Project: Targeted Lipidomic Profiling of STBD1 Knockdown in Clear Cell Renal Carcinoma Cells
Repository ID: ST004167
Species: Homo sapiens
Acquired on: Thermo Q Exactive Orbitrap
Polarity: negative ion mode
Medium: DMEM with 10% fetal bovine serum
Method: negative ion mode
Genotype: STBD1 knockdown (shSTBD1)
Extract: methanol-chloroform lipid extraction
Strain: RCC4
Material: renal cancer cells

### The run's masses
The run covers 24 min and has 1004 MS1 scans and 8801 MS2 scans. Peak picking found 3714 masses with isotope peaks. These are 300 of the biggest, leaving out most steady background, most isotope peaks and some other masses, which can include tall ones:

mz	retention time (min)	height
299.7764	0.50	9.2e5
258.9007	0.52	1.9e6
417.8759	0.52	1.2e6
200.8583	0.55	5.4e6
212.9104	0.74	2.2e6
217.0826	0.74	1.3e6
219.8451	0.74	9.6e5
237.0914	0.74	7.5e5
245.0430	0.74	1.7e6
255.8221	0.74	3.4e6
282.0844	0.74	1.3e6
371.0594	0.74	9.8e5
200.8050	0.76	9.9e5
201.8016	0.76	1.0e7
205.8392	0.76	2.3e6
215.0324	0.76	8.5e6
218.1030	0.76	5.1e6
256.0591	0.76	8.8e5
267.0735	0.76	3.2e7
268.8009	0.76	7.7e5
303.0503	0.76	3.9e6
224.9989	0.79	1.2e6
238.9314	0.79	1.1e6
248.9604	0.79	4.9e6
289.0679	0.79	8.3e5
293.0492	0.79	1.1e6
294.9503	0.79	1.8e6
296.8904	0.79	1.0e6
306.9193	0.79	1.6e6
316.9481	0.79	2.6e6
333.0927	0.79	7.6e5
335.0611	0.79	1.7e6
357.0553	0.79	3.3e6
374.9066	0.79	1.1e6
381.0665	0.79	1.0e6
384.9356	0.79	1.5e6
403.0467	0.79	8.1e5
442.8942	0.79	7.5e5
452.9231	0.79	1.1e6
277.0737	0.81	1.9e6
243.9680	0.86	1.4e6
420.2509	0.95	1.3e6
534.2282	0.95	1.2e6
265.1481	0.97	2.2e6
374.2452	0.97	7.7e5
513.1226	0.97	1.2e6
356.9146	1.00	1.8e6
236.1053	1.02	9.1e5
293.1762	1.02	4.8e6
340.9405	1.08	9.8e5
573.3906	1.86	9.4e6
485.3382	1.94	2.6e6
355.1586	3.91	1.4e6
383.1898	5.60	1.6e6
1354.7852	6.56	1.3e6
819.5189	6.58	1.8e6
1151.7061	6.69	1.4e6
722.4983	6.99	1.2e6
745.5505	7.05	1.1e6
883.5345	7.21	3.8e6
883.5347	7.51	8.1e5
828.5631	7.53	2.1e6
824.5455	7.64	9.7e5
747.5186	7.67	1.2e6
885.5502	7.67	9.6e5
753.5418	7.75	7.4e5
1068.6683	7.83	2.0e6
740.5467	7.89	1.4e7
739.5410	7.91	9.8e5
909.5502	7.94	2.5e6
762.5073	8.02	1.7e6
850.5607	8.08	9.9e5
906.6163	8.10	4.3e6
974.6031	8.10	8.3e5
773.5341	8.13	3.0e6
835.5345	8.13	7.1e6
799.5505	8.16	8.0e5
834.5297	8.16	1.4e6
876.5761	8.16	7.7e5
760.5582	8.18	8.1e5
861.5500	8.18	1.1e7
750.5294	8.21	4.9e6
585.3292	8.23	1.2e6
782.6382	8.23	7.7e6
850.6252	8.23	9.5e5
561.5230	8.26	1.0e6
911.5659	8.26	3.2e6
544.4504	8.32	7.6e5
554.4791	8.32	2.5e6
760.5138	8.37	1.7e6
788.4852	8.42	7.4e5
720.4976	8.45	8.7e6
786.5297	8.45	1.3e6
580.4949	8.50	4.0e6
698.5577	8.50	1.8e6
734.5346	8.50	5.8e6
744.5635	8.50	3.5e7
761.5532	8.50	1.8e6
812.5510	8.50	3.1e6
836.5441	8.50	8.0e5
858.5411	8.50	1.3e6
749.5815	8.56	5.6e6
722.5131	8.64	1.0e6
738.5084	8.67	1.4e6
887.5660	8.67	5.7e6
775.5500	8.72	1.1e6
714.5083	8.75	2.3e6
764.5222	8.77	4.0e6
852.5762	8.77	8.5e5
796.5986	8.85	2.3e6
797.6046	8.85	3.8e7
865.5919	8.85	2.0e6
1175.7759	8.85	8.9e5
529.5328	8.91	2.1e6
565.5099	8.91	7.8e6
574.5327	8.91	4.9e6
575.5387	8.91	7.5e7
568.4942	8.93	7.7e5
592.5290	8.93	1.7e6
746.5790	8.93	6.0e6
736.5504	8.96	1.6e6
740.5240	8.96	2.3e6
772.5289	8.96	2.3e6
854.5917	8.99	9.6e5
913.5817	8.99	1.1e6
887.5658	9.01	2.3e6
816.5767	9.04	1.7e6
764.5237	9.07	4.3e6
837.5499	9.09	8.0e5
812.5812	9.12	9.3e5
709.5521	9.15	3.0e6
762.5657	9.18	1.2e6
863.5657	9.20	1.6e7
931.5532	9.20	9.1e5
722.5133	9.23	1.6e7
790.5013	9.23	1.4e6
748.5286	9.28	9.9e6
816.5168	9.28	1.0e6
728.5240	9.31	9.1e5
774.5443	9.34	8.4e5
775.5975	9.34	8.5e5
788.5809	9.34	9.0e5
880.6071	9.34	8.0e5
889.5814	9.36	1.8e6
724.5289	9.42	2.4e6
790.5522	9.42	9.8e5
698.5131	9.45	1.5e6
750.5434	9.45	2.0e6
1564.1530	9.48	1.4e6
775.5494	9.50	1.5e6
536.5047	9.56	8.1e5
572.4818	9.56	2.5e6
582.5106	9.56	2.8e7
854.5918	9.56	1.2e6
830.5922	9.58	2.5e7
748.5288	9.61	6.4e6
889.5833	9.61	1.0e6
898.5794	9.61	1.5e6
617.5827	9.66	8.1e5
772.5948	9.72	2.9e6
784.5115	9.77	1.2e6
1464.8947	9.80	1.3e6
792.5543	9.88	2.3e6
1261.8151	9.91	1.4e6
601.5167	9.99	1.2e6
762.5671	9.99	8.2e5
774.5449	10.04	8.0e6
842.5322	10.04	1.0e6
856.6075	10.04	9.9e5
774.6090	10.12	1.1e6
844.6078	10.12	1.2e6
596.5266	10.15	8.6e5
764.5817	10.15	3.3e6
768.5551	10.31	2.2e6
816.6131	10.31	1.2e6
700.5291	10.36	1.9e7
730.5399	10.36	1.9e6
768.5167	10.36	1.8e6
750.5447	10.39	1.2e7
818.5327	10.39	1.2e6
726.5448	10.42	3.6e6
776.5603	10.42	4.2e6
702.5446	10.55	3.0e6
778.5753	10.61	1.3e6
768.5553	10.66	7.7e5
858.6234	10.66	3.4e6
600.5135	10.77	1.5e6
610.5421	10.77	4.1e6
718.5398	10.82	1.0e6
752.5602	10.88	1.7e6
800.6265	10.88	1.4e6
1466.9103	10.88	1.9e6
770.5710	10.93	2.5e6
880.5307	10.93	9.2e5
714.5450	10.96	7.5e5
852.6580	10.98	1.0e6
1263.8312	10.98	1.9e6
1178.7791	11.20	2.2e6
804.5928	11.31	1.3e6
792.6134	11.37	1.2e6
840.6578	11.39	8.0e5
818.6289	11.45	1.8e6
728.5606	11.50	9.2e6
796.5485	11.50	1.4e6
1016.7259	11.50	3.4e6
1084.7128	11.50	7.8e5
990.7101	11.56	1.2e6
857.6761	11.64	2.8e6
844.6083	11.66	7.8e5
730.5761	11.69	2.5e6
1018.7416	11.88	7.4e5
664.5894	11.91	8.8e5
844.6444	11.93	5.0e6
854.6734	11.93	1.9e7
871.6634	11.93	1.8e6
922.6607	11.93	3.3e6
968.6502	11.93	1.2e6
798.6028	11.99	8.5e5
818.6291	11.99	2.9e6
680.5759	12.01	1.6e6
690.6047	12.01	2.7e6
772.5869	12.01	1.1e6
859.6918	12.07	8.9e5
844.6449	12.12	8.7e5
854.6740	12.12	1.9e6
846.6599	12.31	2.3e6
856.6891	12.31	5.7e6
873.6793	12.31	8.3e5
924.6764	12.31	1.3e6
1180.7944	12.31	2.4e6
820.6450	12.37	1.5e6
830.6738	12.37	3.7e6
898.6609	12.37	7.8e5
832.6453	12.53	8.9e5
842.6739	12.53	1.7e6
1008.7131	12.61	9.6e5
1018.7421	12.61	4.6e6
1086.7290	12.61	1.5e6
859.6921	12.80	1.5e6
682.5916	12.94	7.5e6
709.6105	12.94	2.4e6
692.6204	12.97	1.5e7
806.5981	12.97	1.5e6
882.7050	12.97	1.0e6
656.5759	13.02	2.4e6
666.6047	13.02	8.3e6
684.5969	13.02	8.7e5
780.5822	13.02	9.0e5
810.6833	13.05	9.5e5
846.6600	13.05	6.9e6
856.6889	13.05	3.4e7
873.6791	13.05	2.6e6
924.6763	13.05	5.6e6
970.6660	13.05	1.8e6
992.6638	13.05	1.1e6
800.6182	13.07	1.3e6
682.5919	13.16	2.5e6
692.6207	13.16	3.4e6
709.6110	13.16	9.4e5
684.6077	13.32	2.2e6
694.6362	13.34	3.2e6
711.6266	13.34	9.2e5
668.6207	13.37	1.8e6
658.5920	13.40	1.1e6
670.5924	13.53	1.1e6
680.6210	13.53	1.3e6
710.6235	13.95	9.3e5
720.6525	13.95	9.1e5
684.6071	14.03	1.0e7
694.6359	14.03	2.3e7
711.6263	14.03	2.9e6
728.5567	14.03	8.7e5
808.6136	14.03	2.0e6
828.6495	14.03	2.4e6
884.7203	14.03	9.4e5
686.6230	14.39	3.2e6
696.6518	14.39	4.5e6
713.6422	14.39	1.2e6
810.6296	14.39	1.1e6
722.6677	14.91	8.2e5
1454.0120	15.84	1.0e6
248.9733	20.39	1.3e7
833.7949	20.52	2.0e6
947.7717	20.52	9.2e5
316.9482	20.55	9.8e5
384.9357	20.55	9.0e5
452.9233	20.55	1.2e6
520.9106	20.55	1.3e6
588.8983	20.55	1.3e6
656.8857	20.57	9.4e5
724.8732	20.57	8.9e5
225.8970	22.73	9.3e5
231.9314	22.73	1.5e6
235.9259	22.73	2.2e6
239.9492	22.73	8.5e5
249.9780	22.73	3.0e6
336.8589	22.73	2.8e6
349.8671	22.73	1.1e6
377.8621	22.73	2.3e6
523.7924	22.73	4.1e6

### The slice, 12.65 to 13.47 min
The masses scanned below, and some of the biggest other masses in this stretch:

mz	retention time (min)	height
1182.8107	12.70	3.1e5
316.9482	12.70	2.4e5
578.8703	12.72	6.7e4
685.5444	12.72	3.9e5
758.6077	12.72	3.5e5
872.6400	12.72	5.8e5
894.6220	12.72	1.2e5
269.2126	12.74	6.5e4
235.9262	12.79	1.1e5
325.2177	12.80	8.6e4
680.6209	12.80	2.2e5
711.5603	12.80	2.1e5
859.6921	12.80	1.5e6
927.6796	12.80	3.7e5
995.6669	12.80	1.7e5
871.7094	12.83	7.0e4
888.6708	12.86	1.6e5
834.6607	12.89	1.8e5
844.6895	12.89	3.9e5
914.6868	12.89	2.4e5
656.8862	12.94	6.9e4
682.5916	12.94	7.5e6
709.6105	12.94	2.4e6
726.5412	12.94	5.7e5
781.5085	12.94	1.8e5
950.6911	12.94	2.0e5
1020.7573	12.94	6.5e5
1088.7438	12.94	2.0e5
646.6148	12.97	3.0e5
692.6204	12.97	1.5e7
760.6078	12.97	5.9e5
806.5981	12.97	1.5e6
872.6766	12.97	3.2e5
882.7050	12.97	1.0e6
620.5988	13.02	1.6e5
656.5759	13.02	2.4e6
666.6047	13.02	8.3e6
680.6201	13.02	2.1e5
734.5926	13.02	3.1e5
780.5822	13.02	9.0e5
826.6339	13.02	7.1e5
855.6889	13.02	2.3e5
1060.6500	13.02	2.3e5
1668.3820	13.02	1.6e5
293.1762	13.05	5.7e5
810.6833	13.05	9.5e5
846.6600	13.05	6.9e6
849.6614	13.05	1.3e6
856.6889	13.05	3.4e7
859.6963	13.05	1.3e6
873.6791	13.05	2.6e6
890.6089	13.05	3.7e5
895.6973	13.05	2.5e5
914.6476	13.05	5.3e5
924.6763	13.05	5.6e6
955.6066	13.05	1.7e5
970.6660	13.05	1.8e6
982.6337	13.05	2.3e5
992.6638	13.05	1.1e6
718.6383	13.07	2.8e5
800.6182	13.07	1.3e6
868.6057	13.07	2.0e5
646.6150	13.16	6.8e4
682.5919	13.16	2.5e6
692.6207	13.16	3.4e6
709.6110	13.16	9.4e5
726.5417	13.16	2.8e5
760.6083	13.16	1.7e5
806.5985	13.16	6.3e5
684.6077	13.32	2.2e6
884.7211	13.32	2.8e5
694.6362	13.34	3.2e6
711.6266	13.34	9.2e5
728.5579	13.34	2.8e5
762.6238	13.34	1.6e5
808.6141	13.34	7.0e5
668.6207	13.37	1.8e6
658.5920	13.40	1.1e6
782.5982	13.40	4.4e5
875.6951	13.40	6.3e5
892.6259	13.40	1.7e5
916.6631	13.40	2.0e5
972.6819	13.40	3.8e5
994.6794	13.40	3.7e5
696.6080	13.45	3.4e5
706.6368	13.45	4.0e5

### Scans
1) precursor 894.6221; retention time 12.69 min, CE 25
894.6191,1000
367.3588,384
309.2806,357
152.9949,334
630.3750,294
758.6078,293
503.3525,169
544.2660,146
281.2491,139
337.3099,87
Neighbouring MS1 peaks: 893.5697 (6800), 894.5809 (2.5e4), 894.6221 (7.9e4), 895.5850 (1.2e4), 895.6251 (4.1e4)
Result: Probably PS 42:1, C48H92NO10P, as [M+Na-2H]-. This ion alone may not settle the call. Estimated probability 0.88.
Fragment ions:
894.6191: precursor
758.6078: C43H85NO7P- (loss of C5H5NaO3)
630.3750: C30H58NNaO9P-
544.2660: C24H44NNaO9P-
367.3588: C24H47O2-
309.2806: C20H37O2-
281.2491: C18H33O2-

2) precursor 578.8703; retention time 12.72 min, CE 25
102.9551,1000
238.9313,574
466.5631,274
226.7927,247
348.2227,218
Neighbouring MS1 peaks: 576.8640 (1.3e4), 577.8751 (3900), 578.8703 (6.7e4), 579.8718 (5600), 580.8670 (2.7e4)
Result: Likely inorganic or metal-containing ion. Estimated probability 0.65.

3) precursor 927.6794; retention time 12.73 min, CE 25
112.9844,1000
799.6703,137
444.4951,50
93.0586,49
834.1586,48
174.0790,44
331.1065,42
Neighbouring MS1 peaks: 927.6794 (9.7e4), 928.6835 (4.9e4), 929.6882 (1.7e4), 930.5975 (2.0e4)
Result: Ion formula probably C49H97N2NaO10P-. This ion alone may not settle the call.

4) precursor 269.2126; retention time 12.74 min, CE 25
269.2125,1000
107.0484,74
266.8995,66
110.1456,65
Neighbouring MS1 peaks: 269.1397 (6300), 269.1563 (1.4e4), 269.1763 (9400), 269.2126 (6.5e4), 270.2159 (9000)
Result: Ion formula probably C16H29O3-. This scan alone may not settle the call.

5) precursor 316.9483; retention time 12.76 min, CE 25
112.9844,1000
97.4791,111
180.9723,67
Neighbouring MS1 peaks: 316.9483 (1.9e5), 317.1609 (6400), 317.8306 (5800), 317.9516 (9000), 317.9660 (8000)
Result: Likely inorganic or metal-containing ion. This scan alone may not settle the call. Estimated probability 0.78.

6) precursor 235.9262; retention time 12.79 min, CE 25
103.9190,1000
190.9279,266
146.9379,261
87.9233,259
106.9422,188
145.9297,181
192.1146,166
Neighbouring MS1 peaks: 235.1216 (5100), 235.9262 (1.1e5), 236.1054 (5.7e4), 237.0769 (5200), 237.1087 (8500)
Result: Likely inorganic or metal-containing ion. Estimated probability 0.80.

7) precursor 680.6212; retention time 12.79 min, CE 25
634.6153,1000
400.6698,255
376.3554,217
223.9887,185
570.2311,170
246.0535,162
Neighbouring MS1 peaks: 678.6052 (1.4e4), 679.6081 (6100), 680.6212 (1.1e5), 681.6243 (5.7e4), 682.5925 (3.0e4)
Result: Ion formula probably C42H82NO5-. Estimated probability 0.61.
Fragment ions:
634.6153: C41H80NO3- (loss of CH2O2)

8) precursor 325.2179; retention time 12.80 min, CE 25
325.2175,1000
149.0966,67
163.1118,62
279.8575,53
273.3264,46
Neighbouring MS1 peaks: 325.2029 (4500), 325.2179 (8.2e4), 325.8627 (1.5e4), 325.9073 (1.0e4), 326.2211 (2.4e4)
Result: Ion formula probably C22H29O2-. This scan alone may not settle the call. Estimated probability 0.73.
Fragment ions:
325.2175: precursor
163.1118: C11H15O- (loss of C11H14O)
149.0966: C10H13O- (loss of C12H16O)

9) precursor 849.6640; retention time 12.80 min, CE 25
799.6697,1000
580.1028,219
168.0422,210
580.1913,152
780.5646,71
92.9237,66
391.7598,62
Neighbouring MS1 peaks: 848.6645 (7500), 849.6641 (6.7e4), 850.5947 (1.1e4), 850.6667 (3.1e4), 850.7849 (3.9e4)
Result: A weak lead: SM 42:1;O2, C47H95N2O6P, [M+Cl]-. This scan alone may not settle the call. Estimated probability 0.66.
Fragment ions:
168.0422: C4H11NO4P-

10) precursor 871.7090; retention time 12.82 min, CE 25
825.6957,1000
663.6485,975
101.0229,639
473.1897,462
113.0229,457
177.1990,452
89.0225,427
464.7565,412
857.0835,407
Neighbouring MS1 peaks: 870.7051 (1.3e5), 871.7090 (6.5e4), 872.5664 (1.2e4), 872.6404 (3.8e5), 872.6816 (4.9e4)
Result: Ion formula C50H96NO10-; adduct and structure open. What was isolated is the M+1 isotope of that ion.

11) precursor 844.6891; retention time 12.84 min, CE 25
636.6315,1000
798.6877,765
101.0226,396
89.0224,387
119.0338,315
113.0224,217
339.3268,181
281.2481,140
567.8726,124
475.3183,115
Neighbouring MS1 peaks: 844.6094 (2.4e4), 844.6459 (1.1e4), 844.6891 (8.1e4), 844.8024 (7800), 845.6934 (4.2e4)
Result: A weak lead: HexCer 41:0;O2, C47H93NO8, [M+HCOO]-.

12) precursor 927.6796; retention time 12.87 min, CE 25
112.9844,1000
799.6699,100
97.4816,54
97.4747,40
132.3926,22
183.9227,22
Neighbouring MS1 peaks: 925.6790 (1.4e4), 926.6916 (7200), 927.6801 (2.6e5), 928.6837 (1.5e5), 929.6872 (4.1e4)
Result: Ion formula probably C49H97N2NaO10P-. This ion alone may not settle the call.

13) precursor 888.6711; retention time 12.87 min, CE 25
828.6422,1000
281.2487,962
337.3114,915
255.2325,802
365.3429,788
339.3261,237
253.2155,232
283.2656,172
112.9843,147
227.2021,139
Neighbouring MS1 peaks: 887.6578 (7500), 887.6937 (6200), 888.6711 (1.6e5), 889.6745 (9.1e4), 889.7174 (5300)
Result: Ion formula C49H95NO10P-; adduct and structure open. Estimated probability 0.99. Likely class: Glycerophospholipids.
Fragment ions:
365.3429: C24H45O2-
339.3261: C22H43O2-
337.3114: C22H41O2-
281.2487: C18H33O2-
255.2325: C16H31O2-
227.2021: C14H27O2-

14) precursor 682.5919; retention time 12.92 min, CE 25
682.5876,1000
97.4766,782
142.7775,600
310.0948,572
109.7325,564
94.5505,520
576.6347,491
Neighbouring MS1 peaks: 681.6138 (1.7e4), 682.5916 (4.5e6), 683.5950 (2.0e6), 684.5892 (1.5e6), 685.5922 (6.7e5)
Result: Ion formula probably C42H81ClNO3-. This ion alone may not settle the call. Some main peaks are unassigned, so the spectrum may be mixed.

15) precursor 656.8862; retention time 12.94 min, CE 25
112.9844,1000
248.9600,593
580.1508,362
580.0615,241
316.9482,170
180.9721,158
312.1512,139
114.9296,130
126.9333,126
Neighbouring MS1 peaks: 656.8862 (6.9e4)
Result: Likely inorganic or metal-containing ion. Estimated probability 0.80.

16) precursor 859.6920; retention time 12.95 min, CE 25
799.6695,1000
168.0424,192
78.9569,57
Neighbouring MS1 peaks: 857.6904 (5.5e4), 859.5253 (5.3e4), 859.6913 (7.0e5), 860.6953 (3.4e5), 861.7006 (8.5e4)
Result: Fragments are those of a sphingomyelin. Mass fits SM 42:1;O2, C47H95N2O6P, as [M+HCOO]-.
Fragment ions:
799.6695: C46H92N2O6P- (loss of C2H4O2)
168.0424: C4H11NO4P-

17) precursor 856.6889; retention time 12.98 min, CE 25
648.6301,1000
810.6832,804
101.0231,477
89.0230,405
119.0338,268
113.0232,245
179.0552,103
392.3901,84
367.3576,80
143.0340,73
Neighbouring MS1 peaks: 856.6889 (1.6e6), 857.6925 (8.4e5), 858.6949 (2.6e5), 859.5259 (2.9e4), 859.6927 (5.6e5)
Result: Ion formula C49H94NO10-; adduct and structure open. Estimated probability 0.99.
Fragment ions:
810.6832: C48H92NO8- (loss of CH2O2)
648.6301: C42H82NO3-
392.3901: C26H50NO-
367.3576: C24H47O2-
179.0552: C6H11O6-

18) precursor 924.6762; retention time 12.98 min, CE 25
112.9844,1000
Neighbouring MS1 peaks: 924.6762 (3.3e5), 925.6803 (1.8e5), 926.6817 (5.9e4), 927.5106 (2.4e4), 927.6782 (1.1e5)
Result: Comes out with scan 17, and together they fit one molecule, C48H93NO8, as [M+HCOO]- there and [M+HCOO+HCOONa]- here. That would make the ion C50H95NNaO12-.

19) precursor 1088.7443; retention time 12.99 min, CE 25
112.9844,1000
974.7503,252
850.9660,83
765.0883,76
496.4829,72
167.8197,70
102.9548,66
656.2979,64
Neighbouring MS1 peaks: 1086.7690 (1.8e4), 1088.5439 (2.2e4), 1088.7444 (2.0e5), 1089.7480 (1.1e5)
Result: Ion formula probably C56H107NNaO17-. This ion alone may not settle the call.

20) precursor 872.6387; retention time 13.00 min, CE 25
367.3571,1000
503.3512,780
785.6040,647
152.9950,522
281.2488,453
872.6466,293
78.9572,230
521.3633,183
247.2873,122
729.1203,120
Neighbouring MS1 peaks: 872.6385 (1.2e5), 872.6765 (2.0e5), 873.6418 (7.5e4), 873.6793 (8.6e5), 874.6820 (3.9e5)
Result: This mass peaks at the same time as that of scan 1, and the two masses fit one molecule, C48H92NO10P, as [M+Na-2H]- there and [M-H]- here. So this ion is probably C48H91NO10P-.
Fragment ions:
872.6466: precursor
521.3633: C30H52NO4P-•
503.3512: C27H52O6P-
367.3571: C24H47O2-
281.2488: C18H33O2-
152.9950: C3H6O5P-

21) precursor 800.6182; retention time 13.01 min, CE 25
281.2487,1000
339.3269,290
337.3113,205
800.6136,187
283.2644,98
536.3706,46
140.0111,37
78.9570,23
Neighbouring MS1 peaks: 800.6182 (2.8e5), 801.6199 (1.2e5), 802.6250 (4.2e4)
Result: Level 3: PE 40:1 | C45H88NO8P | [M-H]-. Only the total of carbons and double bonds is known.
Fragment ions:
800.6136: precursor
536.3706: C27H55NO7P-
339.3269: C22H43O2-
337.3113: C22H41O2-
283.2644: C18H35O2-
281.2487: C18H33O2-

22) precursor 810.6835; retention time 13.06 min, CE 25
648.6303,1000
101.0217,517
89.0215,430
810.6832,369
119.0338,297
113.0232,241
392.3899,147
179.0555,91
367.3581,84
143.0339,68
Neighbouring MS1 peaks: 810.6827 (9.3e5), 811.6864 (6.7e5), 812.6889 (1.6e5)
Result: Appears at about the same time as scan 17, and the two masses fit one molecule, C48H93NO8, as [M+HCOO]- there and [M-H]- here. [M-H]- of HexCer 42:1;O2, C48H93NO8.

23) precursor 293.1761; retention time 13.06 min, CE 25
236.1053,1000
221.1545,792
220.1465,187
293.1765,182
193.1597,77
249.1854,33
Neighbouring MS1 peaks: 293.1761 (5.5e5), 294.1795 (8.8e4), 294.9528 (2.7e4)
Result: Ion formula C17H25O4-; adduct and structure open. Estimated probability 1.00.
Fragment ions:
293.1765: precursor
236.1053: C13H16O4-•
221.1545: C14H21O2- (loss of C3H4O2)
220.1465: C14H20O2-•
193.1597: C13H21O- (loss of C4H4O3)

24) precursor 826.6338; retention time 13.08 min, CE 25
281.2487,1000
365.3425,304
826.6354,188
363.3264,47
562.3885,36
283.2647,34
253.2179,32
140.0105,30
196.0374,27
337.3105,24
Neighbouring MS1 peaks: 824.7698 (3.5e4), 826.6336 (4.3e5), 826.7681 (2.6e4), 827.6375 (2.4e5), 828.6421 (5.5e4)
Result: PE 18:1_24:1, C47H90NO8P, [M-H]-; phosphatidylethanolamine by its class-specific fragments. Chain lengths come from the fragments; sn-positions and double-bond positions are open.
Fragment ions:
826.6354: precursor
365.3425: C24H45O2-
363.3264: C24H43O2-
281.2487: C18H33O2-

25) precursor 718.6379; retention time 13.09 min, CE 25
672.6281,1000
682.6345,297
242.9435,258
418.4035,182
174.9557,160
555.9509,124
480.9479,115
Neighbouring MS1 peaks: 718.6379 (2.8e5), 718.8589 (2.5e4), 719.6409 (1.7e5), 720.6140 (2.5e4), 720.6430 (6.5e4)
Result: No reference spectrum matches. Tentative formulas, best first: C45H84NO5- 0.16.

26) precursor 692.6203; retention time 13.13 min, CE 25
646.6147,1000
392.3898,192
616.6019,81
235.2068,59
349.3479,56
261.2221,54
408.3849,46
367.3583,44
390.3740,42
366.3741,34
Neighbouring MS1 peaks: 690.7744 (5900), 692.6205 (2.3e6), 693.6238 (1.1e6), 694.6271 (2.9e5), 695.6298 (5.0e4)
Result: Ion formula C43H82NO5-; adduct and structure open. Estimated probability 1.00.
Fragment ions:
646.6147: C42H80NO3- (loss of CH2O2)
408.3849: C26H50NO2-
392.3898: C26H50NO-
390.3740: C26H48NO-
367.3583: C24H47O2-
349.3479: C24H45O-
261.2221: C18H29O-
235.2068: C16H27O-

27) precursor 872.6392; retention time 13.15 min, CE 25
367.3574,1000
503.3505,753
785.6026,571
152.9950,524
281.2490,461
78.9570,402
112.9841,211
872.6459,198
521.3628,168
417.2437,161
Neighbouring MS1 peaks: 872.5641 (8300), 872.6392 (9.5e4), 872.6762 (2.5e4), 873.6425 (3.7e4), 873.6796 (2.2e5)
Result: This mass peaks at the same time as that of scan 1, and together they fit one molecule, C48H92NO10P, as [M+Na-2H]- there and [M-H]- here. Level 3: PS 18:1_24:0 | C48H92NO10P | [M-H]-. Double-bond positions are not determined.
Fragment ions:
872.6459: precursor
521.3628: C30H52NO4P-•
503.3505: C27H52O6P-
417.2437: C28H33O3-
367.3574: C24H47O2-
281.2490: C18H33O2-
152.9950: C3H6O5P-

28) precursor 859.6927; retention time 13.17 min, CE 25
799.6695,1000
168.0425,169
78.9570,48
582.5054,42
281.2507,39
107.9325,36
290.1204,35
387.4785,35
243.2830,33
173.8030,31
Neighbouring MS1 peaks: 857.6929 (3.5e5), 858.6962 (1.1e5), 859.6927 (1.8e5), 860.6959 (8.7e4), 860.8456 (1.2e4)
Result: [M+HCOO]- of SM 42:1;O2, C47H95N2O6P (rule-based lipid annotation). Sum composition; the individual chains are not resolved.
Fragment ions:
799.6695: C46H92N2O6P- (loss of C2H4O2)
168.0425: C4H11NO4P-

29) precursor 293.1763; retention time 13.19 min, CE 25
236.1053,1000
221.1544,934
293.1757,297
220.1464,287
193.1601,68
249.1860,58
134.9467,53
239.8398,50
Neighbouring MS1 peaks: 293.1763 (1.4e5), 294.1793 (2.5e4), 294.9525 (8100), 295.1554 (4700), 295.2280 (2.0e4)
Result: Ion formula C17H25O4-; adduct and structure open. Estimated probability 1.00.
Fragment ions:
293.1757: precursor
249.1860: C16H25O2- (loss of CO2)
236.1053: C13H16O4-•
221.1544: C14H21O2- (loss of C3H4O2)
220.1464: C14H20O2-•
193.1601: C13H21O- (loss of C4H4O3)

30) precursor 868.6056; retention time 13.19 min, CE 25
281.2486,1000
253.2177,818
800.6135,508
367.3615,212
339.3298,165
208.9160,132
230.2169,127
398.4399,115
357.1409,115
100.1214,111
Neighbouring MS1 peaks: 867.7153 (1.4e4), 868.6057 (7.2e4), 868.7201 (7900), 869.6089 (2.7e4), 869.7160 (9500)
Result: Elutes with scan 21, and together they fit one molecule, C45H88NO8P, as [M-H]- there and [M-H+HCOONa]- here. [M-H+HCOONa]- of PE 40:1, C45H88NO8P. This ion alone may not settle the call. Estimated probability 0.90.
Fragment ions:
281.2486: C18H33O2-
253.2177: C16H29O2-

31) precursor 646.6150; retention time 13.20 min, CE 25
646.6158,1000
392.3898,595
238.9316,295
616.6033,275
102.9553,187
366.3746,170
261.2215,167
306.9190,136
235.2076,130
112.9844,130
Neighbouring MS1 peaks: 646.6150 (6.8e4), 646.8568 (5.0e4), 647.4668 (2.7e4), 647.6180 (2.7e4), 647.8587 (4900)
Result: Comes out with scan 26, and together they fit one molecule, C42H81NO3, as [M+HCOO]- there and [M-H]- here. A weak lead: Cer 42:2;O2, C42H81NO3, [M-H]-. Estimated probability 0.54.
Fragment ions:
646.6158: precursor
616.6033: C41H78NO2- (loss of CH2O)
392.3898: C26H50NO-
366.3746: C24H48NO-
261.2215: C18H29O-
235.2076: C16H27O-

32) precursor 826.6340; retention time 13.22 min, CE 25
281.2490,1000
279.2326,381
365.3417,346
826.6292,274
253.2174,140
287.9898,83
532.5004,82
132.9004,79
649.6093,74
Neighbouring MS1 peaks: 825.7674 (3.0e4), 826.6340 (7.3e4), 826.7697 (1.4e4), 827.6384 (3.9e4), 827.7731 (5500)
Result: Likely formula C47H90NO8P ([M-H]-, ion C47H89NO8P-). Estimated probability 0.98. Likely class: Glycerophospholipids.
Fragment ions:
826.6292: precursor
365.3417: C24H45O2-
281.2490: C18H33O2-
279.2326: C18H31O2-
253.2174: C16H29O2-

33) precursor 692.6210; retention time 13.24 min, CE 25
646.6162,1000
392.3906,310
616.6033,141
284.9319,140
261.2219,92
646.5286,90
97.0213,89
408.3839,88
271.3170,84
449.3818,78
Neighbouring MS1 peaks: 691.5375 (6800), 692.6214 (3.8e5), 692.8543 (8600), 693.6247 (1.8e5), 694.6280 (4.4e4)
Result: Elutes with scan 31, and the two masses fit one molecule, C42H81NO3, as [M-H]- there and [M+HCOO]- here. The ion is then C43H82NO5-.
Fragment ions:
646.6162: C42H80NO3- (loss of CH2O2)
616.6033: C41H78NO2- (loss of C2H4O3)
408.3839: C26H50NO2-
392.3906: C26H50NO-
261.2219: C18H29O-

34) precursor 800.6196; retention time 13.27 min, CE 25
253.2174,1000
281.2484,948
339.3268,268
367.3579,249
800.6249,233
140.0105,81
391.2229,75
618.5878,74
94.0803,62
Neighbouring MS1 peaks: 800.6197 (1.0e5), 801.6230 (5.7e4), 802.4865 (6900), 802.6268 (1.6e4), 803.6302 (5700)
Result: phosphatidylethanolamine; PE 40:1; C45H88NO8P; [M-H]-.
Fragment ions:
800.6249: precursor
367.3579: C24H47O2-
339.3268: C22H43O2-
281.2484: C18H33O2-
253.2174: C16H29O2-

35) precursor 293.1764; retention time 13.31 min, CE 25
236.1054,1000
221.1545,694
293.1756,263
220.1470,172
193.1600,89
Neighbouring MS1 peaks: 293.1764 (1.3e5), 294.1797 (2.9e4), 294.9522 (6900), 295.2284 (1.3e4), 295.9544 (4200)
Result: Likely formula C17H26O4 ([M-H]-, ion C17H25O4-). Estimated probability 0.99.
Structure candidates for C17H26O4 [M-H]-, most likely first:
CC(C)(C)C1=CC(O)(CCC(=O)O)C=C(C(C)(C)C)C1=O 37%
CCOC(=O)C1=CC(O)(C(C)(C)C)C(=O)C(C(C)(C)C)=C1 4%
(3,5-ditert-butyl-4-hydroxyphenyl) 3-hydroxypropanoate, CC(C)(C)c1cc(OC(=O)CCO)cc(C(C)(C)C)c1O 4%
not listed 55%
Fragment ions:
293.1756: precursor
236.1054: C13H16O4-•
221.1545: C14H21O2- (loss of C3H4O2)
220.1470: C14H20O2-•
193.1600: C13H21O- (loss of C4H4O3)

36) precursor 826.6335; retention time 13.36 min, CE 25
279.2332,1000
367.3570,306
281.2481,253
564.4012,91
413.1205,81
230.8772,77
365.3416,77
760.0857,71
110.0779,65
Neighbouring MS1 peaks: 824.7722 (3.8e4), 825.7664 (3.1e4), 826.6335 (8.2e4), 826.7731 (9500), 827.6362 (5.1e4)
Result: Likely formula C47H90NO8P ([M-H]-, ion C47H89NO8P-). Estimated probability 0.97. Likely class: Glycerophospholipids.
Fragment ions:
365.3416: C24H45O2-
281.2481: C18H33O2-
279.2332: C18H31O2-

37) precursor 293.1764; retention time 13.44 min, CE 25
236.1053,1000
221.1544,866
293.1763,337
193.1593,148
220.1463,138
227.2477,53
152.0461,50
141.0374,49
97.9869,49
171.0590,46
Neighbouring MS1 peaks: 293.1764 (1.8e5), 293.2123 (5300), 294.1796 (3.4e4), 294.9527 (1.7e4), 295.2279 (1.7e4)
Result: Likely formula C17H26O4 ([M-H]-, ion C17H25O4-). Estimated probability 0.97.
Structure candidates for C17H26O4 [M-H]-, most likely first:
CC(C)(C)C1=CC(O)(CCC(=O)O)C=C(C(C)(C)C)C1=O 36%
CCOC(=O)C1=CC(O)(C(C)(C)C)C(=O)C(C(C)(C)C)=C1 4%
(3,5-ditert-butyl-4-hydroxyphenyl) 3-hydroxypropanoate, CC(C)(C)c1cc(OC(=O)CCO)cc(C(C)(C)C)c1O 4%
not listed 56%
Fragment ions:
293.1763: precursor
236.1053: C13H16O4-•
221.1544: C14H21O2- (loss of C3H4O2)
220.1463: C14H20O2-•
193.1593: C13H21O- (loss of C4H4O3)

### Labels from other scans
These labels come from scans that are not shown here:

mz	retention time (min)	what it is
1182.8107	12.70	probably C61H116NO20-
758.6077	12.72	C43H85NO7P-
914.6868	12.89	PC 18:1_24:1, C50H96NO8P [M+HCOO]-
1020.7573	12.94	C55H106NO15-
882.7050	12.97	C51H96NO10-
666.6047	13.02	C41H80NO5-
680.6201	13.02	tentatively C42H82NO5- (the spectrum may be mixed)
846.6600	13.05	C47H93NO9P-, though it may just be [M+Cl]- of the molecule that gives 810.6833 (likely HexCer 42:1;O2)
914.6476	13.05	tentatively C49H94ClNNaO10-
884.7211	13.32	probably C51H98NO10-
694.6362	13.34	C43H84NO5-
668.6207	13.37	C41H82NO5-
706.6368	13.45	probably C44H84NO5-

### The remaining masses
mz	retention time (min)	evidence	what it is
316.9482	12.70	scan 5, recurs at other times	probably an inorganic or metal-containing ion (perhaps background, or a peak's tail)
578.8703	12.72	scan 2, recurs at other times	probably an inorganic or metal-containing ion (perhaps background, or a peak's tail)
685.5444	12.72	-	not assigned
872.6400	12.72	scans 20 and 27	PS 18:1_24:0, C48H92NO10P [M-H]-
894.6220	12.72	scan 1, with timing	probably [M+Na-2H]- of the molecule that gives 872.6400 (PS 18:1_24:0)
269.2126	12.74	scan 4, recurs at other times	tentatively C16H29O3- (perhaps background, or a peak's tail)
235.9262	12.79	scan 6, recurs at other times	probably an inorganic or metal-containing ion (perhaps background, or a peak's tail)
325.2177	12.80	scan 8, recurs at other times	tentatively C22H29O2- (perhaps background, or a peak's tail)
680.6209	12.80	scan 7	tentatively C42H82NO5-
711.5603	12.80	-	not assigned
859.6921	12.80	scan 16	SM 42:1;O2, C47H95N2O6P [M+HCOO]-
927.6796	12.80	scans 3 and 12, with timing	probably [M+HCOO+HCOONa]- of the molecule that gives 859.6921 (SM 42:1;O2)
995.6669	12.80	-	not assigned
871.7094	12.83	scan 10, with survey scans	probably an isotope peak of 870.7053
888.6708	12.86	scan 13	C49H95NO10P-
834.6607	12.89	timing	probably [M+Cl]- of the molecule that gives 844.6895 (tentatively HexCer 41:0;O2)
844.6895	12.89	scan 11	tentatively HexCer 41:0;O2, C47H93NO8 [M+HCOO]-
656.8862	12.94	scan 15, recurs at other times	probably an inorganic or metal-containing ion (perhaps background, or a peak's tail)
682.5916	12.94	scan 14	tentatively C42H81ClNO3- (the spectrum may be mixed), which with 646.6148, 692.6204, 709.6105 and 760.6078 fits [M+Cl]- of C42H81NO3
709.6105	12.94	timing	probably [M+NO3]- of the molecule that gives 682.5916 (tentatively C42H81NO3)
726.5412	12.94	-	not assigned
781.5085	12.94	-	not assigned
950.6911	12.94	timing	probably [M+HCOO+HCOONa]- of the molecule that gives 882.7050 (C50H95NO8)
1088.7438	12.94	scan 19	tentatively C56H107NNaO17-
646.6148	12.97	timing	probably [M-H]- of the molecule that gives 682.5916 (tentatively C42H81NO3)
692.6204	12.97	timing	probably [M+HCOO]- of the molecule that gives 682.5916 (tentatively C42H81NO3)
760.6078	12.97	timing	probably [M+CF3COO]- of the molecule that gives 682.5916 (tentatively C42H81NO3)
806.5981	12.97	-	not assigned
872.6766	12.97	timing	probably [M+Cl]- of the molecule that gives 882.7050 (C50H95NO8)
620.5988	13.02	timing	probably [M-H]- of the molecule that gives 666.6047 (C40H79NO3)
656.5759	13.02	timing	probably [M+Cl]- of the molecule that gives 666.6047 (C40H79NO3)
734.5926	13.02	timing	probably [M+HCOO+HCOONa]- of the molecule that gives 666.6047 (C40H79NO3)
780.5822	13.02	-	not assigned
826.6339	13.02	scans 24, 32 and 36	PE 18:1_24:1, C47H90NO8P [M-H]-
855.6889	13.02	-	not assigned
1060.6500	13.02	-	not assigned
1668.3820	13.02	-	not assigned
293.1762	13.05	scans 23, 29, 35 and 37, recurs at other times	probably C17H26O4 [M-H]- (perhaps background, or a peak's tail)
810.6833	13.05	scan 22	likely HexCer 42:1;O2, C48H93NO8 [M-H]-
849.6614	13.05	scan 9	tentatively SM 42:1;O2, C47H95N2O6P [M+Cl]-
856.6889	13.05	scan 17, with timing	probably [M+HCOO]- of the molecule that gives 810.6833 (likely HexCer 42:1;O2)
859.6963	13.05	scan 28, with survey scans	probably an isotope peak of 856.6889, and not the ion that its scan alone suggests
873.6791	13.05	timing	probably [M+NO3]- of the molecule that gives 810.6833 (likely HexCer 42:1;O2)
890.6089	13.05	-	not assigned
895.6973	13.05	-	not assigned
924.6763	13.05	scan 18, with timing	probably C50H95NNaO12-, though it may just be [M+CF3COO]- of the molecule that gives 810.6833 (likely HexCer 42:1;O2)
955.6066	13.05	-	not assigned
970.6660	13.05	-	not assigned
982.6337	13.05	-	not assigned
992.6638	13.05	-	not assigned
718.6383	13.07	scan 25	not assigned
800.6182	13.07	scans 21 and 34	PE 40:1, C45H88NO8P [M-H]-
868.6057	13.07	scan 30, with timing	probably [M-H+HCOONa]- of the molecule that gives 800.6182 (PE 40:1)
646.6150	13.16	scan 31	tentatively Cer 42:2;O2, C42H81NO3 [M-H]-
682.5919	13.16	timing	probably [M+Cl]- of the molecule that gives 646.6150 (tentatively Cer 42:2;O2)
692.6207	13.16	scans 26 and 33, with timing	probably [M+HCOO]- of the molecule that gives 646.6150 (tentatively Cer 42:2;O2)
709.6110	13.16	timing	probably [M+NO3]- of the molecule that gives 646.6150 (tentatively Cer 42:2;O2)
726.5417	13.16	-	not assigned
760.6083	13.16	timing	probably [M+CF3COO]- of the molecule that gives 646.6150 (tentatively Cer 42:2;O2)
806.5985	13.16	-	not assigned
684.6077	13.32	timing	probably [M+Cl]- of the molecule that gives 694.6362 (C42H83NO3)
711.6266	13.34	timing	probably [M+NO3]- of the molecule that gives 694.6362 (C42H83NO3)
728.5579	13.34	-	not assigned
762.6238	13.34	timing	probably [M+HCOO+HCOONa]- of the molecule that gives 694.6362 (C42H83NO3)
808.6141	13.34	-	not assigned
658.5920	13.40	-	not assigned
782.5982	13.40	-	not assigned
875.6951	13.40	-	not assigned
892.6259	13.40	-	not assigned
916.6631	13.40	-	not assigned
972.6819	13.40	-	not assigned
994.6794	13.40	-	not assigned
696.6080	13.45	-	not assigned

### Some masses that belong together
- At 12.72 min, 2 masses probably come from one molecule, PS 18:1_24:0 (C48H92NO10P): 872.6400 [M-H]- and 894.6220 [M+Na-2H]-.
- At 12.80 min, 2 masses probably come from one molecule, SM 42:1;O2 (C47H95N2O6P): 859.6921 [M+HCOO]- and 927.6796 [M+HCOO+HCOONa]-.
- At 12.89 min, 2 masses probably come from one molecule, tentatively HexCer 41:0;O2 (C47H93NO8): 844.6895 [M+HCOO]- and 834.6607 [M+Cl]-.
- At 12.94 min, 5 masses probably come from one molecule, C42H81NO3: 682.5916 [M+Cl]-, 646.6148 [M-H]-, 692.6204 [M+HCOO]-, 709.6105 [M+NO3]- and 760.6078 [M+CF3COO]-.
- At 12.97 min, 3 masses probably come from one molecule, C50H95NO8: 882.7050 [M+HCOO]-, 872.6766 [M+Cl]- and 950.6911 [M+HCOO+HCOONa]-.
- At 13.02 min, 4 masses probably come from one molecule, C40H79NO3: 666.6047 [M+HCOO]-, 620.5988 [M-H]-, 656.5759 [M+Cl]- and 734.5926 [M+HCOO+HCOONa]-.
- At 13.05 min, 3 masses probably come from one molecule, likely HexCer 42:1;O2 (C48H93NO8): 810.6833 [M-H]-, 856.6889 [M+HCOO]- and 873.6791 [M+NO3]-.
- At 13.07 min, 2 masses probably come from one molecule, PE 40:1 (C45H88NO8P): 800.6182 [M-H]- and 868.6057 [M-H+HCOONa]-.
- At 13.16 min, 5 masses probably come from one molecule, tentatively Cer 42:2;O2 (C42H81NO3): 646.6150 [M-H]-, 692.6207 [M+HCOO]-, 682.5919 [M+Cl]-, 709.6110 [M+NO3]- and 760.6083 [M+CF3COO]-.
- At 13.34 min, 4 masses probably come from one molecule, C42H83NO3: 694.6362 [M+HCOO]-, 684.6077 [M+Cl]-, 711.6266 [M+NO3]- and 762.6238 [M+HCOO+HCOONa]-.